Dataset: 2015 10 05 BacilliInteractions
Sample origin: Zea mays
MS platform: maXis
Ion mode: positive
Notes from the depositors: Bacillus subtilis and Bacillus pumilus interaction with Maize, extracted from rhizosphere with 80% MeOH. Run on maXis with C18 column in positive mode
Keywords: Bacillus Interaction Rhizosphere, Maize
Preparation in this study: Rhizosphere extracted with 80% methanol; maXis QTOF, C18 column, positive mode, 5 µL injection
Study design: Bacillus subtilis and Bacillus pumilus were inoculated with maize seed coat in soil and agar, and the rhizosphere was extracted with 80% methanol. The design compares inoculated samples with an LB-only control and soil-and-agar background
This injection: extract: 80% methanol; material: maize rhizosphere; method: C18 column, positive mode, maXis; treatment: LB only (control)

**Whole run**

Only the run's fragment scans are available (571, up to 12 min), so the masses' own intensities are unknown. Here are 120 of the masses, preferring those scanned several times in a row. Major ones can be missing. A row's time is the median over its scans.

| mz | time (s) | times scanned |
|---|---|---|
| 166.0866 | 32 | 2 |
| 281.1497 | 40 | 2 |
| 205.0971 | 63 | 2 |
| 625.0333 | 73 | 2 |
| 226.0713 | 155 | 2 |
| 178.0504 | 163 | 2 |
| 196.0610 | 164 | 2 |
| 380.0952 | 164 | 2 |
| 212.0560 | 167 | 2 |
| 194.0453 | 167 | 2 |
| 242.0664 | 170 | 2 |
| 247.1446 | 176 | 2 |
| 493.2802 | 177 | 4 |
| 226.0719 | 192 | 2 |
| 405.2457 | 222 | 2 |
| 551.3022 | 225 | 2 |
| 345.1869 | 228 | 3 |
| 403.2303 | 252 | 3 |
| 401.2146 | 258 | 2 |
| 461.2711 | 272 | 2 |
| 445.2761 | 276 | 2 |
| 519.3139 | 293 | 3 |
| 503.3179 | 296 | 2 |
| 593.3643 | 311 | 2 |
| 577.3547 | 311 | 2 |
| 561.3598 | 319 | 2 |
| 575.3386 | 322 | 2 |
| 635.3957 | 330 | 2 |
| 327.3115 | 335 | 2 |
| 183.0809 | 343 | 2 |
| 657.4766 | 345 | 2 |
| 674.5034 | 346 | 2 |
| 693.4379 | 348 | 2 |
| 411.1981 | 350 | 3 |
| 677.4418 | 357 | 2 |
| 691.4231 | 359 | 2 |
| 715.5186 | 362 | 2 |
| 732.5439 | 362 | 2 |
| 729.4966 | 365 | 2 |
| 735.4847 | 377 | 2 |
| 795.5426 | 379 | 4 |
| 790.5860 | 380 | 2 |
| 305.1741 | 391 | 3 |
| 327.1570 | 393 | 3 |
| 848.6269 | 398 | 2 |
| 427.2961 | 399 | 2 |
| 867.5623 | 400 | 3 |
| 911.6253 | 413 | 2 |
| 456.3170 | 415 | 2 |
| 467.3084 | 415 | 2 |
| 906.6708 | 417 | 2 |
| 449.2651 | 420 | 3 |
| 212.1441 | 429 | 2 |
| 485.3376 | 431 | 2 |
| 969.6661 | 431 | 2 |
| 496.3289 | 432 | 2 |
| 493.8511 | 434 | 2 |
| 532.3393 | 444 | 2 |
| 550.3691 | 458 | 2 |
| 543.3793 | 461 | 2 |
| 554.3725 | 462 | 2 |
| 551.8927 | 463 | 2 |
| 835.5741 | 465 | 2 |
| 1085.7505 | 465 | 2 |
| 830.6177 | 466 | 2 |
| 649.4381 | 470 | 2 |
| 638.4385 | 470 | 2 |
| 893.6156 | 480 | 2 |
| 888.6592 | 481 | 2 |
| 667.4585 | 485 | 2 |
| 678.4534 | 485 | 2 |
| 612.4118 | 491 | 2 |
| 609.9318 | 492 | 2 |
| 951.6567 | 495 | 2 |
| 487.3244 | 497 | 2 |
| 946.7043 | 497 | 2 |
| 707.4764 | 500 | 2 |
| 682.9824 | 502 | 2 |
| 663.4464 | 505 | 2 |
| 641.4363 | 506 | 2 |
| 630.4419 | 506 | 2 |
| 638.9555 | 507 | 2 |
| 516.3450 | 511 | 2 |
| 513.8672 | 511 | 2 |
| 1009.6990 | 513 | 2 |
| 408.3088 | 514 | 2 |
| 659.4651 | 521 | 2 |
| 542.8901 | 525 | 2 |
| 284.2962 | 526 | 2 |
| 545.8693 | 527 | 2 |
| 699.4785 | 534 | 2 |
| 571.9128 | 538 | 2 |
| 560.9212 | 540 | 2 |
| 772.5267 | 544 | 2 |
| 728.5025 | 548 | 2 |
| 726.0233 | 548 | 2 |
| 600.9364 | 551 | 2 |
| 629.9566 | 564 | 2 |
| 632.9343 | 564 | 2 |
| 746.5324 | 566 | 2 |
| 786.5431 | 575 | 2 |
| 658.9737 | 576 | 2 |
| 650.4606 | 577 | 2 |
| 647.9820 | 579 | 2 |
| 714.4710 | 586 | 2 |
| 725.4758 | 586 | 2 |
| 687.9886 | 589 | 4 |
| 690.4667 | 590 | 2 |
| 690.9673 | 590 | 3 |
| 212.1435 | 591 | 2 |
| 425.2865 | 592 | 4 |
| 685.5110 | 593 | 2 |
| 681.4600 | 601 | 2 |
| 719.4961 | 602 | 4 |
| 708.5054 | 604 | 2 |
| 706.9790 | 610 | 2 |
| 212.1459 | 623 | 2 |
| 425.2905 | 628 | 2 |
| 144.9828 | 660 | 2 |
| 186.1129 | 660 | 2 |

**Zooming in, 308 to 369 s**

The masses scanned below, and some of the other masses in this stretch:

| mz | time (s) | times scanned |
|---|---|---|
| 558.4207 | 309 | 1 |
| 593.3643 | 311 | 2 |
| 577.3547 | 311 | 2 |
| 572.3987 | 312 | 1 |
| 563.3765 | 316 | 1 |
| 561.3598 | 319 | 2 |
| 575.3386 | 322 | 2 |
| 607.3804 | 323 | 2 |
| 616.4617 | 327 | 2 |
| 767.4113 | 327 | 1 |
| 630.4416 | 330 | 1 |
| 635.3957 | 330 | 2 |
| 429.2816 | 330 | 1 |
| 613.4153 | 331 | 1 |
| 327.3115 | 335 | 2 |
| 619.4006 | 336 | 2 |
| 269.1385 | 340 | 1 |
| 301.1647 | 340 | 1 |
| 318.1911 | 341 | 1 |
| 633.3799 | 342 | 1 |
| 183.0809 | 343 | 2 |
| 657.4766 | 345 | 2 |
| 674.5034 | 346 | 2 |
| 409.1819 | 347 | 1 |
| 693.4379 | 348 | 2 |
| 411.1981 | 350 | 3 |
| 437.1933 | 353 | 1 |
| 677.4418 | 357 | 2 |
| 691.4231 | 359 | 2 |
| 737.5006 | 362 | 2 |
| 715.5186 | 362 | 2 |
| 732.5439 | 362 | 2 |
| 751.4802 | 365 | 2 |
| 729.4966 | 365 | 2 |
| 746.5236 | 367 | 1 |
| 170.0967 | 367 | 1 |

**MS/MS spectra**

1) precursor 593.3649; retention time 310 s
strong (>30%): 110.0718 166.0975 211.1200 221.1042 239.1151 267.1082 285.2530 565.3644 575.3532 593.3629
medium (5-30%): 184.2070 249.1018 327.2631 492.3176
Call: Ion formula probably C29H49N6O7+.
Assigned peaks:
110.0718 = C5H8N3+
166.0975 = C8H12N3O+
184.2070 = C12H26N+
211.1200 = C9H15N4O2+
221.1042 = C10H13N4O2+
239.1151 = C10H15N4O3+
249.1018 = C16H13N2O+
267.1082 = C11H15N4O4+
285.2530 = C16H33N2O2+
327.2631 = C18H35N2O3+
492.3176 = C25H42N5O5+
575.3532 = C29H47N6O6+ (H2O lost)
593.3629 = C29H49N6O7+ precursor

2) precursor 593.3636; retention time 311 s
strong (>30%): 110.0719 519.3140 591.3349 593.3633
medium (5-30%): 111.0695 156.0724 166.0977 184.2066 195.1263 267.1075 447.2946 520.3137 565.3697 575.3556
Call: Ion formula probably C29H49N6O7+. This scan alone may not settle the call.
Assigned peaks:
110.0719 = C5H8N3+
166.0977 = C8H12N3O+
184.2066 = C12H26N+
267.1075 = C11H15N4O4+
520.3137 = C26H42N5O6+ (C3H7NO lost)
565.3697 = C28H49N6O6+ (CO lost)
575.3556 = C29H47N6O6+ (H2O lost)
593.3633 = C29H49N6O7+ precursor

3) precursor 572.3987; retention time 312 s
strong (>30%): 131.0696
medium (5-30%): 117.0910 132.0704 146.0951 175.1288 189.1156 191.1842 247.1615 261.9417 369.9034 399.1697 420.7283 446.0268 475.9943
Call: Unassigned.

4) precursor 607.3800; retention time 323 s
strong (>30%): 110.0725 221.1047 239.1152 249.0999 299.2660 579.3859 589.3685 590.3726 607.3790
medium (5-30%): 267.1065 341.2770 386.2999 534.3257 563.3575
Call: Neutral losses: H2O to 589.3685, CO to 579.3859.

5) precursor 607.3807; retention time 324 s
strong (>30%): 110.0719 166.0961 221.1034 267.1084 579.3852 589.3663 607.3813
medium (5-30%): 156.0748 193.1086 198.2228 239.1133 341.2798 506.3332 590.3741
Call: Neutral losses: CO to 579.3852.

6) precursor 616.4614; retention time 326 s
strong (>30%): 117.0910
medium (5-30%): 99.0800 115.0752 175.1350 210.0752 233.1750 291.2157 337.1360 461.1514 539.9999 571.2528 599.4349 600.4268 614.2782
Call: Ion formula probably C30H66NO11+.
Assigned peaks:
99.0800 = C6H11O+
115.0752 = C6H11O2+
117.0910 = C6H13O2+
210.0752 = C10H12NO4+
233.1750 = C12H25O4+
291.2157 = C15H31O5+
599.4349 = C30H63O11+ (NH3 lost)

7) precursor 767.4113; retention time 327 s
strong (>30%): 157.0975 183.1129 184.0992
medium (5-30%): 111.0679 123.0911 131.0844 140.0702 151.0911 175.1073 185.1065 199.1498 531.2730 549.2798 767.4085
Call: Ion formula probably C42H59N2O11+.
Assigned peaks:
123.0911 = C7H11N2+
131.0844 = C10H11+
140.0702 = C7H10NO2+
157.0975 = C7H13N2O2+
175.1073 = C7H15N2O3+
183.1129 = C9H15N2O2+
185.1065 = C12H13N2+
199.1498 = C15H19+
549.2798 = C28H41N2O9+
767.4085 = C42H59N2O11+ precursor
Ranked candidates for C42H58N2O11 [M+H]+:
COC(=O)NC1C(C)OC(OC2CC=C(C)C3C=CC4C(C)C(C)CC(C)C4C3(C)C(O)=C3C(=O)OC4(CC(C)=CC(O)C4C=C2C)C3=O)CC1(C)[N+](=O)[O-], p=10%
Lobophorin H12, COC(=O)NC1C(C)OC(OC2C(C)CC(C)C3C2C=CC2C(C)=CCC(O)C(C)=CC4C=C(C)C(C)CC45OC(=O)C(=C(O)C23C)C5=O)CC1(C)[N+](=O)[O-], p=8%
COC(=O)NC1C(C)OC(OC2CC=C(C)C3C=CC4C(O)C(C)CC(C)C4C3(C)C(O)=C3C(=O)OC4(CC(C)C(C)=CC4C=C2C)C3=O)CC1(C)[N+](=O)[O-], p=5%
COC(=O)NC1C(C)OC(OC2C(C)CC(C)C3C2C=CC2C(C)=CCC(O)C(C)=CC4C=C(C)C(C)CC45OC(=O)C(=C(O)C23C(=O)O)C5=O)CC1(C)N (in silico), p=4%
not listed, p=73%

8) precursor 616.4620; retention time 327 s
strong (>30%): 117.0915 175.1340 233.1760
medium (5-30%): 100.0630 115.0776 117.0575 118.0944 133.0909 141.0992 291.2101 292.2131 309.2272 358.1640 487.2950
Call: Ion formula probably C30H66NO11+. This ion alone may not settle the call.
Assigned peaks:
117.0915 = C6H13O2+
175.1340 = C9H19O3+
233.1760 = C12H25O4+
291.2101 = C22H27+
292.2131 = C14H30NO5+
309.2272 = C15H33O6+

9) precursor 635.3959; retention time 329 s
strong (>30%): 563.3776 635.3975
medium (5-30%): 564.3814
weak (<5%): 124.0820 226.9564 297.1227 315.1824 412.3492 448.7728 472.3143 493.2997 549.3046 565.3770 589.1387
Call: Ion formula probably C30H60NaO12+. This ion alone may not settle the call.
Assigned peaks:
315.1824 = C16H27O6+
635.3975 = C30H60NaO12+ precursor

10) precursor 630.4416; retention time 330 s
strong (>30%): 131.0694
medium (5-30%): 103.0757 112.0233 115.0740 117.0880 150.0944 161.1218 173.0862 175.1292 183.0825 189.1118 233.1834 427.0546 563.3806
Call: Ion formula probably C30H64NO12+.

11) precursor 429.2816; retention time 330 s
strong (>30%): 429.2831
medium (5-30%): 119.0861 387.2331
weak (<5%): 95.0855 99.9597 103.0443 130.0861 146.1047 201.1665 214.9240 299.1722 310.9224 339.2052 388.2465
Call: Low-mass fragments fit 119.0861 C9H11+, 95.0855 C7H11+.

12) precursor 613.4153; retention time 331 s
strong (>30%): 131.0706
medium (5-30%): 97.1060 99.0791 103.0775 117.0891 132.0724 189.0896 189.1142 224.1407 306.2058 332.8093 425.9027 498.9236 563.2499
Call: Ion formula probably C30H61O12+. This scan alone may not settle the call. Some main peaks are unassigned, so the spectrum may be mixed.

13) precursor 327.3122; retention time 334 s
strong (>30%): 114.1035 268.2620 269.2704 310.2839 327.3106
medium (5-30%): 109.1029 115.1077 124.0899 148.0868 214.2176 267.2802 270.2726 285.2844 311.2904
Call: C18H39N4O+; most likely C18H38N4O as [M+H]+. No structure assigned.
Assigned peaks:
114.1035 = C5H12N3+
214.2176 = C13H28NO+
267.2802 = C17H35N2+ (CH4N2O lost)
269.2704 = C15H33N4+ (C3H6O lost)
310.2839 = C18H36N3O+ (NH3 lost)
327.3106 = C18H39N4O+ precursor
Ranked candidates for C18H38N4O [M+H]+:
N-[4-(diaminomethylideneamino)butyl]tridecanamide, CCCCCCCCCCCCC(=O)NCCCCNC(=N)N (in silico), p=11%
not listed, p=89%

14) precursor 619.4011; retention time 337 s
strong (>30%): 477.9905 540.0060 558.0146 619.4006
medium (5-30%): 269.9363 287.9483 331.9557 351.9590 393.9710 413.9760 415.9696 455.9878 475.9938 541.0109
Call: Ion formula probably C30H60NaO11+. Some main peaks are unassigned, so the spectrum may be mixed.

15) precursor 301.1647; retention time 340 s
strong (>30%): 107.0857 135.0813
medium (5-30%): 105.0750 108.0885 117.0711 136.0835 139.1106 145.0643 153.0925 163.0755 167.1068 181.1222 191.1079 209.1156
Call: C15H25O6+; most likely C15H24O6 as [M+H]+. No structure assigned.
Assigned peaks:
107.0857 = C8H11+
117.0711 = C9H9+
135.0813 = C9H11O+
139.1106 = C9H15O+
145.0643 = C10H9O+
153.0925 = C9H13O2+
163.0755 = C10H11O2+
167.1068 = C10H15O2+
181.1222 = C11H17O2+
191.1079 = C12H15O2+

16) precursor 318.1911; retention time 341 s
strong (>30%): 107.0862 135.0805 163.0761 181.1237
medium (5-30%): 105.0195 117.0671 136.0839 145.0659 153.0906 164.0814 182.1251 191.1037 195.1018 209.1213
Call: Appears at about the same time as scan 15, and together they fit one molecule, C15H24O6, as [M+H]+ there and [M+NH4]+ here. That would make the ion C15H28NO6+.
Assigned peaks:
105.0195 = C3H5O4+
107.0862 = C8H11+
135.0805 = C9H11O+
145.0659 = C10H9O+
153.0906 = C9H13O2+
163.0761 = C10H11O2+
181.1237 = C11H17O2+

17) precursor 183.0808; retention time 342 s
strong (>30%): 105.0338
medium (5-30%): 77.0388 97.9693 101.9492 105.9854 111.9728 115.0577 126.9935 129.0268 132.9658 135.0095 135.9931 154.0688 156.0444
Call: [M+H]+ of C13H10O; best candidate, uncertain: Benzophenone, O=C(c1ccccc1)c1ccccc1.
Assigned peaks:
77.0388 = C6H5+
105.0338 = C7H5O+ (C6H6 lost)
Ranked candidates for C13H10O [M+H]+:
Benzophenone, O=C(c1ccccc1)c1ccccc1, p=58%
not listed, p=42%

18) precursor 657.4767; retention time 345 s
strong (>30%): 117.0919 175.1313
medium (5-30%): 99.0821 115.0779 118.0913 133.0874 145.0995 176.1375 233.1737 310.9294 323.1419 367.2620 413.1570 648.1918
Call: [M+H]+ of C33H68O12, probably PPG (11), CC(O)COC(C)COC(C)COC(C)COC(C)COC(C)COC(C)COC(C)COC(C)COC(C)COC(C)CO.

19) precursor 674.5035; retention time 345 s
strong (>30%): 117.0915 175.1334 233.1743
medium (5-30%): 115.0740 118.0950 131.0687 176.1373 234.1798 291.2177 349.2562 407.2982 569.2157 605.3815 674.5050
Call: Appears at about the same time as scan 18, and together they fit one molecule, C33H68O12, as [M+H]+ there and [M+NH4]+ here. The ion is then C33H72NO12+.
Assigned peaks:
117.0915 = C6H13O2+
175.1334 = C9H19O3+
233.1743 = C12H25O4+
291.2177 = C15H31O5+
349.2562 = C18H37O6+
674.5050 = C33H72NO12+ precursor

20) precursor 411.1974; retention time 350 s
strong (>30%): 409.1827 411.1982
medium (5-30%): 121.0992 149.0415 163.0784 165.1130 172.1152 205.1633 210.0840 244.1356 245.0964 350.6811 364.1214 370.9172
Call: Unknown.

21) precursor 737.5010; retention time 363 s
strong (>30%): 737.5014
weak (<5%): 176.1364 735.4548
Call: Ion formula probably C36H74NaO13+. This ion alone may not settle the call.

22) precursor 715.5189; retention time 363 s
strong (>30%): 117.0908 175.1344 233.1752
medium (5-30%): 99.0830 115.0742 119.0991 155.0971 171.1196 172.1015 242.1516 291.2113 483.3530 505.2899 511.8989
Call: [M+H]+ of C36H74O13, probably PPG (12), CC(O)COC(C)COC(C)COC(C)COC(C)COC(C)COC(C)COC(C)COC(C)COC(C)COC(C)COC(C)CO. Likely class: Organooxygen compounds.
Assigned peaks:
117.0908 = C6H13O2+
175.1344 = C9H19O3+
233.1752 = C12H25O4+
291.2113 = C22H27+
483.3530 = C24H51O9+
505.2899 = C21H45O13+
Ranked candidates for C36H74O13 [M+H]+:
PPG (12), CC(O)COC(C)COC(C)COC(C)COC(C)COC(C)COC(C)COC(C)COC(C)COC(C)COC(C)COC(C)CO, p=81%
not listed, p=19%

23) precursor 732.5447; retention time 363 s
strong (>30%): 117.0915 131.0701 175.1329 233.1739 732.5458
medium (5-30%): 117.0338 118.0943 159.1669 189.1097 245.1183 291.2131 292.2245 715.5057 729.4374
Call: Appears at about the same time as scan 22, and the two masses fit one molecule, C36H74O13, as [M+H]+ there and [M+NH4]+ here. So this ion is probably C36H78NO13+.
Assigned peaks:
117.0338 = C8H5O+
117.0915 = C6H13O2+
131.0701 = C6H11O3+
175.1329 = C9H19O3+
233.1739 = C12H25O4+
245.1183 = C15H17O3+
291.2131 = C22H27+
732.5458 = C36H78NO13+ precursor
Ranked candidates for C36H74O13 [M+NH4]+:
PPG (12), CC(O)COC(C)COC(C)COC(C)COC(C)COC(C)COC(C)COC(C)COC(C)COC(C)COC(C)COC(C)CO, p=43%
not listed, p=57%

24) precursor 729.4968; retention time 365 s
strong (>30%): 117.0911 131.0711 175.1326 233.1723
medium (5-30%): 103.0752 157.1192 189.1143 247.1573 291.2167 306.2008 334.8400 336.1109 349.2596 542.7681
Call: Ion formula probably C36H73O14+.
Assigned peaks:
103.0752 = C5H11O2+
117.0911 = C6H13O2+
131.0711 = C6H11O3+
175.1326 = C9H19O3+
291.2167 = C15H31O5+
349.2596 = C18H37O6+
Ranked candidates for C36H72O14 [M+H]+:
CC(O)COC(C)COC(C)COC(C)COC(C)COC(C)COC(C)COC(C)COC(C)COC(C)COC(C)COCCC(=O)O, p=36%
not listed, p=64%

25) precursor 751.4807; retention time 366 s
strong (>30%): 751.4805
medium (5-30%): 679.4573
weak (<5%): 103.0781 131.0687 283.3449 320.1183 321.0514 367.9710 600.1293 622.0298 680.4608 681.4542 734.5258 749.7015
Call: Ion formula probably C36H72NaO14+. This ion alone may not settle the call.

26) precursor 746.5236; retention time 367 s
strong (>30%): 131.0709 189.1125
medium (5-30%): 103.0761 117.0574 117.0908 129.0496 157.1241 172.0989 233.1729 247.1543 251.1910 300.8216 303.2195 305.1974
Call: Ion formula probably C36H76NO14+. This ion alone may not settle the call.
Assigned peaks:
103.0761 = C5H11O2+
117.0908 = C6H13O2+
131.0709 = C6H11O3+
189.1125 = C9H17O4+
247.1543 = C12H23O5+
305.1974 = C15H29O6+

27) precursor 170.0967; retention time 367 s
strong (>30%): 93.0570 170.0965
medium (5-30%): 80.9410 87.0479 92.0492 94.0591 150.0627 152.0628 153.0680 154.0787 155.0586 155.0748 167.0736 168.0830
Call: Composition C12H12N+; not identified further.
Assigned peaks:
92.0492 = C6H6N+ (C6H6 lost)
170.0965 = C12H12N+ precursor

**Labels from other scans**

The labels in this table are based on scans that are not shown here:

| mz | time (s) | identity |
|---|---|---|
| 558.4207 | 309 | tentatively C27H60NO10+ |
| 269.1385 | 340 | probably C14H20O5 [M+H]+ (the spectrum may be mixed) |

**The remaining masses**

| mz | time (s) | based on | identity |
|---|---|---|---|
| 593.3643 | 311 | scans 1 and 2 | tentatively C29H49N6O7+ |
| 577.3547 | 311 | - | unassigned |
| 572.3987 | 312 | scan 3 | unassigned |
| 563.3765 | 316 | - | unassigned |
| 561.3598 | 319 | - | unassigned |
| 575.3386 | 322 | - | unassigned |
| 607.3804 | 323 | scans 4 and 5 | unassigned |
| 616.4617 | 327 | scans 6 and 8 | tentatively C30H66NO11+ |
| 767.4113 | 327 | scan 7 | tentatively C42H59N2O11+ |
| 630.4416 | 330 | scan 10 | tentatively C30H64NO12+ |
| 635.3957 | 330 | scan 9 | tentatively C30H60NaO12+ |
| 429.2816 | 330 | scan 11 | unassigned |
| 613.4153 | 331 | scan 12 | tentatively C30H61O12+ (the spectrum may be mixed) |
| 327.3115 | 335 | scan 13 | probably C18H38N4O [M+H]+ |
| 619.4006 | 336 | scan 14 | tentatively C30H60NaO11+ (the spectrum may be mixed) |
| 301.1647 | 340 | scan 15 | probably C15H24O6 [M+H]+ |
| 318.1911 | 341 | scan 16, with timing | probably [M+NH4]+ of the molecule that gives 301.1647 (C15H24O6) |
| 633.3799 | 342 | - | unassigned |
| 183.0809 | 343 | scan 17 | tentatively Benzophenone, C13H10O [M+H]+, usually a lab contaminant |
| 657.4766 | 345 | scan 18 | likely PPG (11), C33H68O12 [M+H]+, usually a lab contaminant |
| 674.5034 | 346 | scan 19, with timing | probably [M+NH4]+ of the molecule that gives 657.4766 (likely PPG (11)), usually a lab contaminant |
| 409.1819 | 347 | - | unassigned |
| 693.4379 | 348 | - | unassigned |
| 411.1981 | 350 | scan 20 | unassigned |
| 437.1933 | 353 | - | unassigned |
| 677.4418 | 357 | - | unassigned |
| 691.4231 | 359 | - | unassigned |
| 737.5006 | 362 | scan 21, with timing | probably [M+Na]+ of the molecule that gives 715.5186 (likely PPG (12)), usually a lab contaminant |
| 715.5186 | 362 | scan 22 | likely PPG (12), C36H74O13 [M+H]+, usually a lab contaminant |
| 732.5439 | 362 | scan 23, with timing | probably [M+NH4]+ of the molecule that gives 715.5186 (likely PPG (12)), usually a lab contaminant |
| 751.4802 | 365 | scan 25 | tentatively C36H72NaO14+ |
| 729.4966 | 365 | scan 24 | tentatively C36H73O14+ |
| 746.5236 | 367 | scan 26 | tentatively C36H76NO14+ |
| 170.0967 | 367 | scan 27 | C12H12N+ |

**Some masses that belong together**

- At 340 s, 2 masses probably come from one molecule, C15H24O6: 301.1647 [M+H]+ and 318.1911 [M+NH4]+.
- At 345 s, 2 masses probably come from one molecule, likely PPG (11) (C33H68O12), usually a lab contaminant: 657.4766 [M+H]+ and 674.5034 [M+NH4]+.
- At 362 s, 3 masses probably come from one molecule, likely PPG (12) (C36H74O13), usually a lab contaminant: 715.5186 [M+H]+, 737.5006 [M+Na]+ and 732.5439 [M+NH4]+.